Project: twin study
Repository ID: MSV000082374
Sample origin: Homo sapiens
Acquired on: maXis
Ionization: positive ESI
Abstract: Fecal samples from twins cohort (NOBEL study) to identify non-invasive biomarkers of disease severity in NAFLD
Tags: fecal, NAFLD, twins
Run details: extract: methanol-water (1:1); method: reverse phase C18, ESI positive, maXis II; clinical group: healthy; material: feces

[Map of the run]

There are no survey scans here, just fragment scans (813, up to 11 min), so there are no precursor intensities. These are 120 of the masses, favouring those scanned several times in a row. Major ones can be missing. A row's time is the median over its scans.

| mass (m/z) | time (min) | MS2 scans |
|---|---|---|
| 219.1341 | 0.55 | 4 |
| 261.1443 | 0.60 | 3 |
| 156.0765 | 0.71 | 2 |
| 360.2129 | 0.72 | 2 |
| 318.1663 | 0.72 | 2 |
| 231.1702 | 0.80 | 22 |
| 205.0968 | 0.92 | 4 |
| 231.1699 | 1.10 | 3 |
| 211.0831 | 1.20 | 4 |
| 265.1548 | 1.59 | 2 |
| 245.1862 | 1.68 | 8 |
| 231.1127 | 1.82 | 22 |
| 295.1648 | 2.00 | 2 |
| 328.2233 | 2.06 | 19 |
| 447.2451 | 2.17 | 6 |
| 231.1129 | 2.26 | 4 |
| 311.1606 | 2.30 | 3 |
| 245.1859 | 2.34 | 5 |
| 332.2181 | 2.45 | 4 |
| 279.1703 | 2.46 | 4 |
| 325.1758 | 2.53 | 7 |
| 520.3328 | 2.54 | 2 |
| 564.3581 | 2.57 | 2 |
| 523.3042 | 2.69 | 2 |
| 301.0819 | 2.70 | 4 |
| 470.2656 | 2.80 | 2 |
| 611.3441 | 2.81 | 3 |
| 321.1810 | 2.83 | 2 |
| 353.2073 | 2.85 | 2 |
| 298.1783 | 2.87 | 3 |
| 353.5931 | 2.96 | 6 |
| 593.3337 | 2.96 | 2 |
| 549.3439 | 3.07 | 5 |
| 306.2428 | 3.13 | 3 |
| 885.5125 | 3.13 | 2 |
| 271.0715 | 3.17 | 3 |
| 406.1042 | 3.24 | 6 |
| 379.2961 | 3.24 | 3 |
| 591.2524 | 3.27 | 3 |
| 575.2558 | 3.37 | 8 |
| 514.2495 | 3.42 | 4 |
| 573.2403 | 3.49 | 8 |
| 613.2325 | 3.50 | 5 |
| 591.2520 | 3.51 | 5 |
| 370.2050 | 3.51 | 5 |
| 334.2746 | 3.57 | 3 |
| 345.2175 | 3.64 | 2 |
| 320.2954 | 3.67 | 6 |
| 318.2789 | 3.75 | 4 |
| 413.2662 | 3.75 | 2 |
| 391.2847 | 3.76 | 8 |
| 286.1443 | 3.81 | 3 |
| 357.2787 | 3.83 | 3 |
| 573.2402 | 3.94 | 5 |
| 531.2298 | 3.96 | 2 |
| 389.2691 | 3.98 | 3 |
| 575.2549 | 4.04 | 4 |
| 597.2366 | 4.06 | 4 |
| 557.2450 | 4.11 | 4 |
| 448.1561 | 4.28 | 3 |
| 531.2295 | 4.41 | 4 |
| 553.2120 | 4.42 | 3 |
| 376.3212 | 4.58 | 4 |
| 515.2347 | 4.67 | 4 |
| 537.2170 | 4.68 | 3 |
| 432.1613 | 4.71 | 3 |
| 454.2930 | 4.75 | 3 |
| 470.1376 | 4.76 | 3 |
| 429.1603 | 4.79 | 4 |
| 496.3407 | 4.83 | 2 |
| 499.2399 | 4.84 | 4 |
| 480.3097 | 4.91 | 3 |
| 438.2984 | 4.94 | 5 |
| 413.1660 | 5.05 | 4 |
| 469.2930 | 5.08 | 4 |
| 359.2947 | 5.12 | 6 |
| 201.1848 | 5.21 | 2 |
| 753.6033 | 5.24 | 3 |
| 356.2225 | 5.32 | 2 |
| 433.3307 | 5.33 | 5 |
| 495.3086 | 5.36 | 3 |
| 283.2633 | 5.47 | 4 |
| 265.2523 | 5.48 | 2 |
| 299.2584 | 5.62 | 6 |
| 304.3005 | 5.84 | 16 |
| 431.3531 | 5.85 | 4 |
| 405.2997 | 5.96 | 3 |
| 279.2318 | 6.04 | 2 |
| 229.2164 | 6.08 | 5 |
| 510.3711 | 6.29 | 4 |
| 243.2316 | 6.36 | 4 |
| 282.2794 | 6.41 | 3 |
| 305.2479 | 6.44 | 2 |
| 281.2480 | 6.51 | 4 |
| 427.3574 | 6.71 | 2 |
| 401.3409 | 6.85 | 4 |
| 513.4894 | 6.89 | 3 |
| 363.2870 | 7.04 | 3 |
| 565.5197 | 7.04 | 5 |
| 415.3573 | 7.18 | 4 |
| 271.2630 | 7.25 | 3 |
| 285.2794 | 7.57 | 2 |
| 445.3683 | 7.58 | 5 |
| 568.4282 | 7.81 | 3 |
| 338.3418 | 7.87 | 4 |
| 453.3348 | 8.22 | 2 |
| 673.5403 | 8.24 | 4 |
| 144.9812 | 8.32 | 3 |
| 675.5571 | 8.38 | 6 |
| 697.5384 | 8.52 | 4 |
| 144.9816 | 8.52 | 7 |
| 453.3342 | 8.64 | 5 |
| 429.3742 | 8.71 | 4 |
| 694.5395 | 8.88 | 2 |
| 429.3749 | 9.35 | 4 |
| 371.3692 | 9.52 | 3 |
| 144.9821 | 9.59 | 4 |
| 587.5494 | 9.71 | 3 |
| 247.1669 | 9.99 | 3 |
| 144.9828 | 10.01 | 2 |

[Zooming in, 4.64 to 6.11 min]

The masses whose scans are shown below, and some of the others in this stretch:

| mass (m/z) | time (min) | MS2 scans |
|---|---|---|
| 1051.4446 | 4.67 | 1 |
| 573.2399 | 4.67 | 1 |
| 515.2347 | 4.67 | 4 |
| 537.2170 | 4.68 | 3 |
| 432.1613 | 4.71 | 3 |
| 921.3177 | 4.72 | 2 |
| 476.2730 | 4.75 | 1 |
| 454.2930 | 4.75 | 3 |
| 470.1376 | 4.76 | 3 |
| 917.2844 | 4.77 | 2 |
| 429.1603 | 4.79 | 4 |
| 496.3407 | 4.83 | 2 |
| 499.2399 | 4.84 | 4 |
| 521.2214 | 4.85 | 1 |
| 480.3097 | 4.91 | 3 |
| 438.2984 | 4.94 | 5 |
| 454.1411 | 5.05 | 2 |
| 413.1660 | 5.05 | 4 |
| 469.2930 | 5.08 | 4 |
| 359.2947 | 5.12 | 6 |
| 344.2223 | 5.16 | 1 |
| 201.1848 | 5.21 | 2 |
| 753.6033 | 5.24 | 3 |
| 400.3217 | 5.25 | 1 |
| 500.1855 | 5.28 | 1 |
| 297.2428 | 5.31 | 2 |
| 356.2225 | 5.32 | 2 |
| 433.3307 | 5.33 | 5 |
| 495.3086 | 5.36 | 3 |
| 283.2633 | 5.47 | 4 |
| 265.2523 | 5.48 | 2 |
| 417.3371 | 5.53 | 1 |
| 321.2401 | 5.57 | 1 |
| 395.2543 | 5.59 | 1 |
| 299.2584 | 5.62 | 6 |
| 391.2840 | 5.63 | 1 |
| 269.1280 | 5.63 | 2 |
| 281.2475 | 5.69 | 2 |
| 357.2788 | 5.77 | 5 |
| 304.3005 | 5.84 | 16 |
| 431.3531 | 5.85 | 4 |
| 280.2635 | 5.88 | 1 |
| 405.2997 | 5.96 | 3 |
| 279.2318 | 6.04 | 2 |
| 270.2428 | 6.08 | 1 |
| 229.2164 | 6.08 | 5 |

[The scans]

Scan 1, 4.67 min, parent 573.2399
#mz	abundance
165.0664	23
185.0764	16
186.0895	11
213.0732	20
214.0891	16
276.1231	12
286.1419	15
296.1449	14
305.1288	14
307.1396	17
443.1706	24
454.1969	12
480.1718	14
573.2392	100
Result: No confident formula. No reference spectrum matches.

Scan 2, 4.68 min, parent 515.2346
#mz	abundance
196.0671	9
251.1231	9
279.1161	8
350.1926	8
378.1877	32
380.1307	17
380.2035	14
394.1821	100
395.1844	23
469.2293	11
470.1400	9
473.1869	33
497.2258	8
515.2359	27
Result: Best ion formula, uncertain: C31H32FN2O4+. (p = 0.65).
Assigned peaks:
251.1231: C18H16F+
469.2293: C30H30FN2O2+
473.1869: C28H26FN2O4+
515.2359: C31H32FN2O4+ precursor

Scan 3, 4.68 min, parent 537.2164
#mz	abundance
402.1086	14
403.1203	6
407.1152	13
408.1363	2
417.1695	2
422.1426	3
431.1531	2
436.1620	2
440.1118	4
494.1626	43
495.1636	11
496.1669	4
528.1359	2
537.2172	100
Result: Formula only (level 4): ion C26H27F2N8O3+; adduct uncertain.
Assigned peaks:
407.1152: C19H13F2N8O+
422.1426: C22H18F2N5O2+
494.1626: C23H20F2N8O3+•
537.2172: C26H27F2N8O3+ precursor

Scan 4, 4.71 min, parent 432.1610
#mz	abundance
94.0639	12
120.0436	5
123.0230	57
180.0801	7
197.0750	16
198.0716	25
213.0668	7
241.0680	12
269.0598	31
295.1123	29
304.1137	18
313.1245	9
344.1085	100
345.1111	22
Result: Best ion formula, uncertain: C26H23FNO4+. (p = 0.67).
Ranked candidates:
CC(C)C(=O)C1(C(=O)Nc2ccccc2)OC1(C(=O)c1ccc(F)cc1)c1ccccc1 as [M+H]+ 0.27
CC(C)C1(O)OC(O)(c2ccc(F)cc2)C2(c3ccccc3)OC12C(=O)Nc1ccccc1 as [M+H-H2O]+ 0.04
not listed 0.69
Assigned peaks:
94.0639: C6H8N+
120.0436: C7H6NO+
197.0750: C14H10F+
198.0716: C13H9FN+
304.1137: C20H15FNO+
344.1085: C22H15FNO2+

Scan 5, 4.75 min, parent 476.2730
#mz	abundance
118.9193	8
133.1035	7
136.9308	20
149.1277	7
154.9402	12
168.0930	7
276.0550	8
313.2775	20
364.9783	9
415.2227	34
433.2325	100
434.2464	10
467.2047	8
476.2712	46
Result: Tentatively the lipid LPE 16:0 (C21H44NO7P, [M+Na]+). (p = 0.51).
Assigned peaks:
415.2227: C19H37NaO6P+
433.2325: C19H39NaO7P+
476.2712: C21H44NNaO7P+ precursor

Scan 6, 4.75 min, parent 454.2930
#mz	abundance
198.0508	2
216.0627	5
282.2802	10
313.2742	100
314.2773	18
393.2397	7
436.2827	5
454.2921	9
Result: Appears at about the same time as scan 5, and together they fit one molecule, C21H44NO7P, as [M+Na]+ there and [M+H]+ here. [M+H]+ of LPE 16:0, C21H44NO7P (rule-based lipid annotation).
Assigned peaks:
216.0627: C5H15NO6P+
313.2742: C19H37O3+
393.2397: C19H38O6P+
436.2827: C21H43NO6P+
454.2921: C21H45NO7P+ precursor

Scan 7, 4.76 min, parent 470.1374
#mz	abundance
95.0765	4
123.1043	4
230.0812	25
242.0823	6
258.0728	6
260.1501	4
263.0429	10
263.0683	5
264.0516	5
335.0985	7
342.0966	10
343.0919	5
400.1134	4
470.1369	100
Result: Best ion formula, uncertain: C26H22FNNaO5+. This ion alone may not settle the call.

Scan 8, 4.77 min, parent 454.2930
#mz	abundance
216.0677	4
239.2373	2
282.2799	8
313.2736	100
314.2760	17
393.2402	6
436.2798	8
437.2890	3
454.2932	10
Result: Comes out with scan 5, and together they fit one molecule, C21H44NO7P, as [M+Na]+ there and [M+H]+ here. Level 3: LPE 16:0 | C21H44NO7P | [M+H]+.
Assigned peaks:
313.2736: C19H37O3+
393.2402: C19H38O6P+
436.2798: C21H43NO6P+
454.2932: C21H45NO7P+ precursor

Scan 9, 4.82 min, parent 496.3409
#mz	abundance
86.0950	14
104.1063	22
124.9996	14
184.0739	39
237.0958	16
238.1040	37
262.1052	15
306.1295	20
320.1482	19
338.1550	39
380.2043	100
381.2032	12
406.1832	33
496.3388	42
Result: Fragments are those of a lysophosphatidylcholine. Mass fits LPC 16:0, C24H50NO7P, as [M+H]+.
Assigned peaks:
86.0950: C5H12N+
104.1063: C5H14NO+
124.9996: C2H6O4P+
381.2032: C17H34O7P+
496.3388: C24H51NO7P+ precursor

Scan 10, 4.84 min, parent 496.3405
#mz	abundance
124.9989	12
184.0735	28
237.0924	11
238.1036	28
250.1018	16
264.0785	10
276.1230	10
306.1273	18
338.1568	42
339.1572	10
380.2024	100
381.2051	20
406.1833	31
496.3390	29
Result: Best ion formula, uncertain: C24H51NO7P+. Some main peaks are unassigned, so the spectrum may be mixed.

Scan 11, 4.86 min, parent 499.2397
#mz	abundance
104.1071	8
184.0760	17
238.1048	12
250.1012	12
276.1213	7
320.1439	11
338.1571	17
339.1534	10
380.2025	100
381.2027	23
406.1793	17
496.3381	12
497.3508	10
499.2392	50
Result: Tentatively CC(C)c1c(C(=O)Nc2ccccc2)c(-c2ccccc2)c(-c2ccc(F)cc2)n1CCCCC(=O)O (C31H31FN2O3, [M+H]+). (p = 0.69). Likely class: Pyrroles. This scan alone may not settle the call.
Ranked candidates for C31H31FN2O3 [M+H]+:
CC(C)c1c(C(=O)Nc2ccccc2)c(-c2ccccc2)c(-c2ccc(F)cc2)n1CCCCC(=O)O 0.69
not listed 0.31
Assigned peaks:
104.1071: C5H14NO+
250.1012: C17H13FN+
339.1534: C25H20F+
380.2025: C24H27FNO2+
499.2392: C31H32FN2O3+ precursor

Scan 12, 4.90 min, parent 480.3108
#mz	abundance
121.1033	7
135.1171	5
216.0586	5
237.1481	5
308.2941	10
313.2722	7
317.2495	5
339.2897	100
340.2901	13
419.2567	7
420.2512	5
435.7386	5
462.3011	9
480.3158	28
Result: [M+H]+ of LPE 18:1, C23H46NO7P (rule-based lipid annotation).
Assigned peaks:
135.1171: C10H15+
237.1481: C14H21O3+
308.2941: C20H38NO+
313.2722: C19H37O3+
339.2897: C21H39O3+
419.2567: C21H40O6P+
420.2512: C20H39NO6P+

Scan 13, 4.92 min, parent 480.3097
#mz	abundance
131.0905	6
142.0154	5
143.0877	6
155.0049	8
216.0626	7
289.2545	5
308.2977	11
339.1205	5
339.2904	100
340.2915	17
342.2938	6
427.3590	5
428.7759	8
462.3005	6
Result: [M+H]+ of LPE 18:1, C23H46NO7P (rule-based lipid annotation).
Assigned peaks:
216.0626: C5H15NO6P+

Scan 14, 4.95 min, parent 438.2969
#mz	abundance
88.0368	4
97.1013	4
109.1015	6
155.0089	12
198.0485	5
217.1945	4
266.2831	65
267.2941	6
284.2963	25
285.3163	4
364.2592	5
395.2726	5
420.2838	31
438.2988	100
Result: Ion C21H45NO6P+, likely [M+H]+ of C21H44NO6P; structure open. (p = 0.93). Likely class: Glycerophospholipids.
Assigned peaks:
97.1013: C7H13+
109.1015: C8H13+
155.0089: C3H8O5P+
217.1945: C16H25+
266.2831: C18H36N+
364.2592: C18H39NO4P+
420.2838: C21H43NO5P+
438.2988: C21H45NO6P+ precursor

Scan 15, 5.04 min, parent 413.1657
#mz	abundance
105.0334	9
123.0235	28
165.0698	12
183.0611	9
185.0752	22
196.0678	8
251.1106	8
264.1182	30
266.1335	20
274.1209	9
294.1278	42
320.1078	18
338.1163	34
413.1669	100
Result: Formula candidates: C20H24F3N2O4+ 0.78. Top candidate: [M+H]+ of C20H23F3N2O4. Assuming C20H24F3N2O4+: assigned product ions: 338.1163 C17H18F2NO4+, 185.0752 C13H10F+, 123.0235 C7H4FO+. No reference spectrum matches.

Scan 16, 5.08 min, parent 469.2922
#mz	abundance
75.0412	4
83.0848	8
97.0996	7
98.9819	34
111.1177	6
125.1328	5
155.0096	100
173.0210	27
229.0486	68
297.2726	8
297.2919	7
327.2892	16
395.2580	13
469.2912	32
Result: [M+H]+ of LPG O-16:1, C22H45O8P. (p = 0.91).
Assigned peaks:
83.0848: C6H11+
125.1328: C9H17+
155.0096: C3H8O5P+
173.0210: C3H10O6P+
327.2892: C20H39O3+
469.2912: C22H46O8P+ precursor

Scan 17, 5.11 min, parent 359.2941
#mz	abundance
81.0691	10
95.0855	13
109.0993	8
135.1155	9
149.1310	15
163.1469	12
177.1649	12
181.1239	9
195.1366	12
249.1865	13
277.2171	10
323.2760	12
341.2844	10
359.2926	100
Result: Tentatively Lithocholic acid, CC(CCC(=O)O)C1CCC2C3CCC4CC(O)CCC4(C)C3CCC12C (C24H40O3, [M+H-H2O]+).

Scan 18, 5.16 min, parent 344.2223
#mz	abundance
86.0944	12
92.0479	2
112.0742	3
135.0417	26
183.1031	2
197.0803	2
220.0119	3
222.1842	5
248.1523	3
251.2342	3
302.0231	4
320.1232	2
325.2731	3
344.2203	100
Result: Ion formula C21H30NO3+; adduct and structure open.

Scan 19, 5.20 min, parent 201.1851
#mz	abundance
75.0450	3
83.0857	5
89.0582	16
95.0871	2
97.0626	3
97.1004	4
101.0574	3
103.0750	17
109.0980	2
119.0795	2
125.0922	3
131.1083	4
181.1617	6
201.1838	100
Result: Ion formula C12H25O2+; adduct and structure open. This scan alone may not settle the call.

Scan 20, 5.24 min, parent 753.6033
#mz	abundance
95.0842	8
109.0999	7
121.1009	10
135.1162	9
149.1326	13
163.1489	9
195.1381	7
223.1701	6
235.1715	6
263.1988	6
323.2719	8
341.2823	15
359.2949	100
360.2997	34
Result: Ion formula C48H81O6+; adduct and structure open. (p = 1.00). Likely class: Steroids and steroid derivatives.
Assigned peaks:
95.0842: C7H11+
109.0999: C8H13+
121.1009: C9H13+
135.1162: C10H15+
149.1326: C11H17+
195.1381: C12H19O2+
263.1988: C17H27O2+
323.2719: C24H35+
341.2823: C24H37O+
359.2949: C24H39O2+

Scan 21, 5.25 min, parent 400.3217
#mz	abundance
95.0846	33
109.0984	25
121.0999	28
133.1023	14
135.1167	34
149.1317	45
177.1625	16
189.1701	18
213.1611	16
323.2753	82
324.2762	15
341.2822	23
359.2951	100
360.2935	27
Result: Ion formula C26H42NO2+; adduct and structure open. (p = 0.97). Likely class: Steroids and steroid derivatives.
Assigned peaks:
95.0846: C7H11+
121.0999: C9H13+
135.1167: C10H15+
149.1317: C11H17+
177.1625: C13H21+
341.2822: C24H37O+
359.2951: C24H39O2+

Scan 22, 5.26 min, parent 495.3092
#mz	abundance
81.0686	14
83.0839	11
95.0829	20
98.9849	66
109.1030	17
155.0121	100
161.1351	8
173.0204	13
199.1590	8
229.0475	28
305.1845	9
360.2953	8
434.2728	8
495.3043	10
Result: Best ion formula, uncertain: C24H48O8P+. (p = 0.61).
Assigned peaks:
81.0686: C6H9+
173.0204: C3H10O6P+
305.1845: C15H30O4P+
495.3043: C24H48O8P+ precursor

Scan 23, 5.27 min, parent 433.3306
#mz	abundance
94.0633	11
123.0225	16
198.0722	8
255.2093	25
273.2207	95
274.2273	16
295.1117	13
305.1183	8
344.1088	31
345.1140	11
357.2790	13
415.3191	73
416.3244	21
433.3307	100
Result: Ion formula C27H45O4+; adduct and structure open. (p = 0.96).
Ranked candidates for C27H44O4 [M+H]+:
CC1COC(C2(O)OC3CC4C5CCC6CC(O)CCC6(C)C5CCC4(C)C3C2C)C1 0.17
CC1COC2(OC3CC4C5CCC6CC(O)CCC6(C)C5CCC4(C)C3C2C)C(O)C1 0.07
CC1COC2(OC3CC4C5CCC6CC(O)CCC6(C)C5CCC4(C)C3C2C)C1CO 0.06
Barbourgenin, CC1C2C(CC3C4CCC5CC(O)CCC5(C)C4CCC32C)OC12CCC(CO)CO2 0.05
not listed 0.65
Assigned peaks:
255.2093: C19H27+
273.2207: C19H29O+
274.2273: C19H30O+•
357.2790: C24H37O2+
415.3191: C27H43O3+
433.3307: C27H45O4+ precursor

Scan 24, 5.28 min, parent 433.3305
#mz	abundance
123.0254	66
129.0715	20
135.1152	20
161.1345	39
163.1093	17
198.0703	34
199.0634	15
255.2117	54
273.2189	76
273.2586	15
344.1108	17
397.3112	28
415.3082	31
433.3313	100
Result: Best ion formula, uncertain: C27H45O4+. This scan alone may not settle the call. Some main peaks are unassigned, so the spectrum may be mixed.

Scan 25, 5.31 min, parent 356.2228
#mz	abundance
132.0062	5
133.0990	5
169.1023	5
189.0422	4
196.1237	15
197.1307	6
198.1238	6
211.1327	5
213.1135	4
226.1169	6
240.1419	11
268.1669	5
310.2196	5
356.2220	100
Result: Best ion formula, uncertain: C22H30NO3+.

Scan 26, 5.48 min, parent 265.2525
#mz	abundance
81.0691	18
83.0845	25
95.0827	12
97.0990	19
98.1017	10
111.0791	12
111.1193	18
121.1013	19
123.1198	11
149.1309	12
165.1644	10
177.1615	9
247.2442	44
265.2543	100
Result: By mass alone: 121.1013 C9H13+, 83.0845 C6H11+, 81.0691 C6H9+. No confident formula. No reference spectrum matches.

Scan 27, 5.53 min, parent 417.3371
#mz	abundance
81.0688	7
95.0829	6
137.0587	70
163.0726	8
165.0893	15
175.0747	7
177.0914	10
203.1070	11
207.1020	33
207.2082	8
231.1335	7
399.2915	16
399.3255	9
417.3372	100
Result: Best ion formula, uncertain: C27H45O3+. (p = 0.83).
Assigned peaks:
81.0688: C6H9+
137.0587: C8H9O2+
165.0893: C10H13O2+
175.0747: C11H11O2+
177.0914: C11H13O2+
203.1070: C13H15O2+
207.1020: C12H15O3+
399.3255: C27H43O2+
417.3372: C27H45O3+ precursor

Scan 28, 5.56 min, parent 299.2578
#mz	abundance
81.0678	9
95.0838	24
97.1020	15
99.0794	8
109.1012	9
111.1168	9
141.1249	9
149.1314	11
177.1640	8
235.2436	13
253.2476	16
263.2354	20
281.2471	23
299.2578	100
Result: Ion formula C18H35O3+; adduct and structure open. This scan alone may not settle the call.

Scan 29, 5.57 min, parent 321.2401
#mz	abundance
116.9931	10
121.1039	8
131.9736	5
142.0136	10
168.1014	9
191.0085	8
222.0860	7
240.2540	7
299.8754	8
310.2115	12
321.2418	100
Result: Best ion formula, uncertain: C20H33O3+. This scan alone may not settle the call.

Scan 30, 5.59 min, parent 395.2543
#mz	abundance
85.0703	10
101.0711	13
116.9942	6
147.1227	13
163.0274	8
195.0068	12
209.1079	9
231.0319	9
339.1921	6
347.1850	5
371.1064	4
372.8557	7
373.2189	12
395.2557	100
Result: Ion formula C24H36NaO3+; adduct and structure open. This ion alone may not settle the call.

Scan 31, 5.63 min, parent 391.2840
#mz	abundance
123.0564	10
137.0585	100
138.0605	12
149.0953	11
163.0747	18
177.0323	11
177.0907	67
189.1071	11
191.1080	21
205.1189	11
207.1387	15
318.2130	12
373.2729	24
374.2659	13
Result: Ion C24H39O4+, likely [M+H]+ of C24H38O4; structure open. (p = 0.79).
Assigned peaks:
137.0585: C8H9O2+
149.0953: C10H13O+
163.0747: C10H11O2+
177.0907: C11H13O2+
373.2729: C24H37O3+

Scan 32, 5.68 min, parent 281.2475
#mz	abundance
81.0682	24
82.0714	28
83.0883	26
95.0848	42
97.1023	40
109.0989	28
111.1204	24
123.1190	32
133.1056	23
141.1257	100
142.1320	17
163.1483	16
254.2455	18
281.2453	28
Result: Ion formula C18H33O2+; adduct and structure open. This scan alone may not settle the call. Some main peaks are unassigned, so the spectrum may be mixed.

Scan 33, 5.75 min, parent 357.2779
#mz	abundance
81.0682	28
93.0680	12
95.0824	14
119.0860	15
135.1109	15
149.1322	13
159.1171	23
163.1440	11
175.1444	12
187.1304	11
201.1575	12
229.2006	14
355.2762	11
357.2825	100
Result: By mass alone: 159.1171 C12H15+, 149.1322 C11H17+, 119.0860 C9H11+. No confident formula. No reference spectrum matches.

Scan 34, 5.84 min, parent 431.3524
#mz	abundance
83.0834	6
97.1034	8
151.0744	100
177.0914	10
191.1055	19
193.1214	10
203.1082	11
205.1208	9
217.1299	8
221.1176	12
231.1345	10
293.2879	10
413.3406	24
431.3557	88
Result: Neutral losses: H2O to 413.3406. Formula candidates: C28H47O3+ 0.94. Assuming C28H47O3+: peaks explained: 413.3406 C28H45O2+, 221.1176 C13H17O3+, 205.1208 C13H17O2+, 193.1214 C12H17O2+, 191.1055 C12H15O2+, 177.0914 C11H13O2+, 151.0744 C9H11O2+. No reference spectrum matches.

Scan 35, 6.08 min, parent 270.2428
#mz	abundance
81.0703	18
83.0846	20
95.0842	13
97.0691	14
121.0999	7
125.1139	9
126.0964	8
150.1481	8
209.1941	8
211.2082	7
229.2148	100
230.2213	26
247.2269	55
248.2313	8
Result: Ion formula C16H32NO2+; adduct and structure open. (p = 0.98).
Assigned peaks:
81.0703: C6H9+
83.0846: C6H11+
95.0842: C7H11+
121.0999: C9H13+
229.2148: C14H29O2+

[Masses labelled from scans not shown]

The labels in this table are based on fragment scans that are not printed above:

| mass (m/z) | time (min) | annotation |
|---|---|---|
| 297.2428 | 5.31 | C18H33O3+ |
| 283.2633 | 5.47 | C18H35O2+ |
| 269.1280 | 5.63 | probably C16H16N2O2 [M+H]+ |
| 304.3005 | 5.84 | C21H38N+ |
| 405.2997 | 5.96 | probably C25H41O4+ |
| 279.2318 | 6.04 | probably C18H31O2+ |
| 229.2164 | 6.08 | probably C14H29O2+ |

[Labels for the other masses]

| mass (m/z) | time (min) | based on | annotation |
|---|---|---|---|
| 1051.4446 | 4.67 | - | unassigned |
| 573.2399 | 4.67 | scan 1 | unassigned |
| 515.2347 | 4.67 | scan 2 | tentatively C31H32FN2O4+ |
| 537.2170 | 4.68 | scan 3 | C26H27F2N8O3+ |
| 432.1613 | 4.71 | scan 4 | tentatively C26H23FNO4+ |
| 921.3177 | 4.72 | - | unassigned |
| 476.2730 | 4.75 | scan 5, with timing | probably [M+Na]+ of the molecule that gives 454.2930 (LPE 16:0) |
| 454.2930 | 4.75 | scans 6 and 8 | LPE 16:0, C21H44NO7P [M+H]+ |
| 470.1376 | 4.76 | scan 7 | tentatively C26H22FNNaO5+ |
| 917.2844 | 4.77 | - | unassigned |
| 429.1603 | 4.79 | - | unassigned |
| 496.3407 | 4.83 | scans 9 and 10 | LPC 16:0, C24H50NO7P [M+H]+ |
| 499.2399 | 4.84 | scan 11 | tentatively CC(C)c1c(C(=O)Nc2ccccc2)c(-c2ccccc2)c(-c2ccc(F)cc2)n1CCCCC(=O)O, C31H31FN2O3 [M+H]+ |
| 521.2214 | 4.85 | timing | probably [M+Na]+ of the molecule that gives 499.2399 (C31H31FN2O3) |
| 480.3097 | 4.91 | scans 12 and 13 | LPE 18:1, C23H46NO7P [M+H]+ |
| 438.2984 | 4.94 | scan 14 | probably C21H44NO6P [M+H]+ |
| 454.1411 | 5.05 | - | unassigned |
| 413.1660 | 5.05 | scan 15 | unassigned |
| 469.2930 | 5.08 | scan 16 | LPG O-16:1, C22H45O8P [M+H]+ |
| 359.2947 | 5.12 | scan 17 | tentatively Lithocholic acid, C24H40O3 [M+H-H2O]+ |
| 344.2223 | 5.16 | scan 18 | probably C21H30NO3+ |
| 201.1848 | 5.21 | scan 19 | probably C12H25O2+ |
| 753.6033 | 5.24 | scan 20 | C48H81O6+ |
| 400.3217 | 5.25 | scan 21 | C26H42NO2+ |
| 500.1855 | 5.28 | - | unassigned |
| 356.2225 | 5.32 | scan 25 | tentatively C22H30NO3+ |
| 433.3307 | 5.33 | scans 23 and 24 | C27H45O4+ |
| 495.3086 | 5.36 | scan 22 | tentatively C24H48O8P+ |
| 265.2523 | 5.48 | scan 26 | unassigned |
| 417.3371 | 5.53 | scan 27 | tentatively C27H45O3+ |
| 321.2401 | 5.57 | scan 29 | tentatively C20H33O3+ |
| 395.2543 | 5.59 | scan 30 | probably C24H36NaO3+ |
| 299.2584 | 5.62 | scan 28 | probably C18H35O3+ |
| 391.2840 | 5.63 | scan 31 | probably C24H38O4 [M+H]+ |
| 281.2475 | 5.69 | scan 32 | probably C18H33O2+ (the spectrum may be mixed) |
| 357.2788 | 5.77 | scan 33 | unassigned |
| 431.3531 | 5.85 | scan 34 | unassigned |
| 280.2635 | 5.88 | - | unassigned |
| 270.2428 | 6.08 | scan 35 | C16H32NO2+ |

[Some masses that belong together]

- At 4.75 min, 2 masses probably come from one molecule, LPE 16:0 (C21H44NO7P): 454.2930 [M+H]+ and 476.2730 [M+Na]+.
- At 4.84 min, 2 masses probably come from one molecule, tentatively CC(C)c1c(C(=O)Nc2ccccc2)c(-c2ccccc2)c(-c2ccc(F)cc2)n1CCCCC(=O)O (C31H31FN2O3): 499.2399 [M+H]+ and 521.2214 [M+Na]+.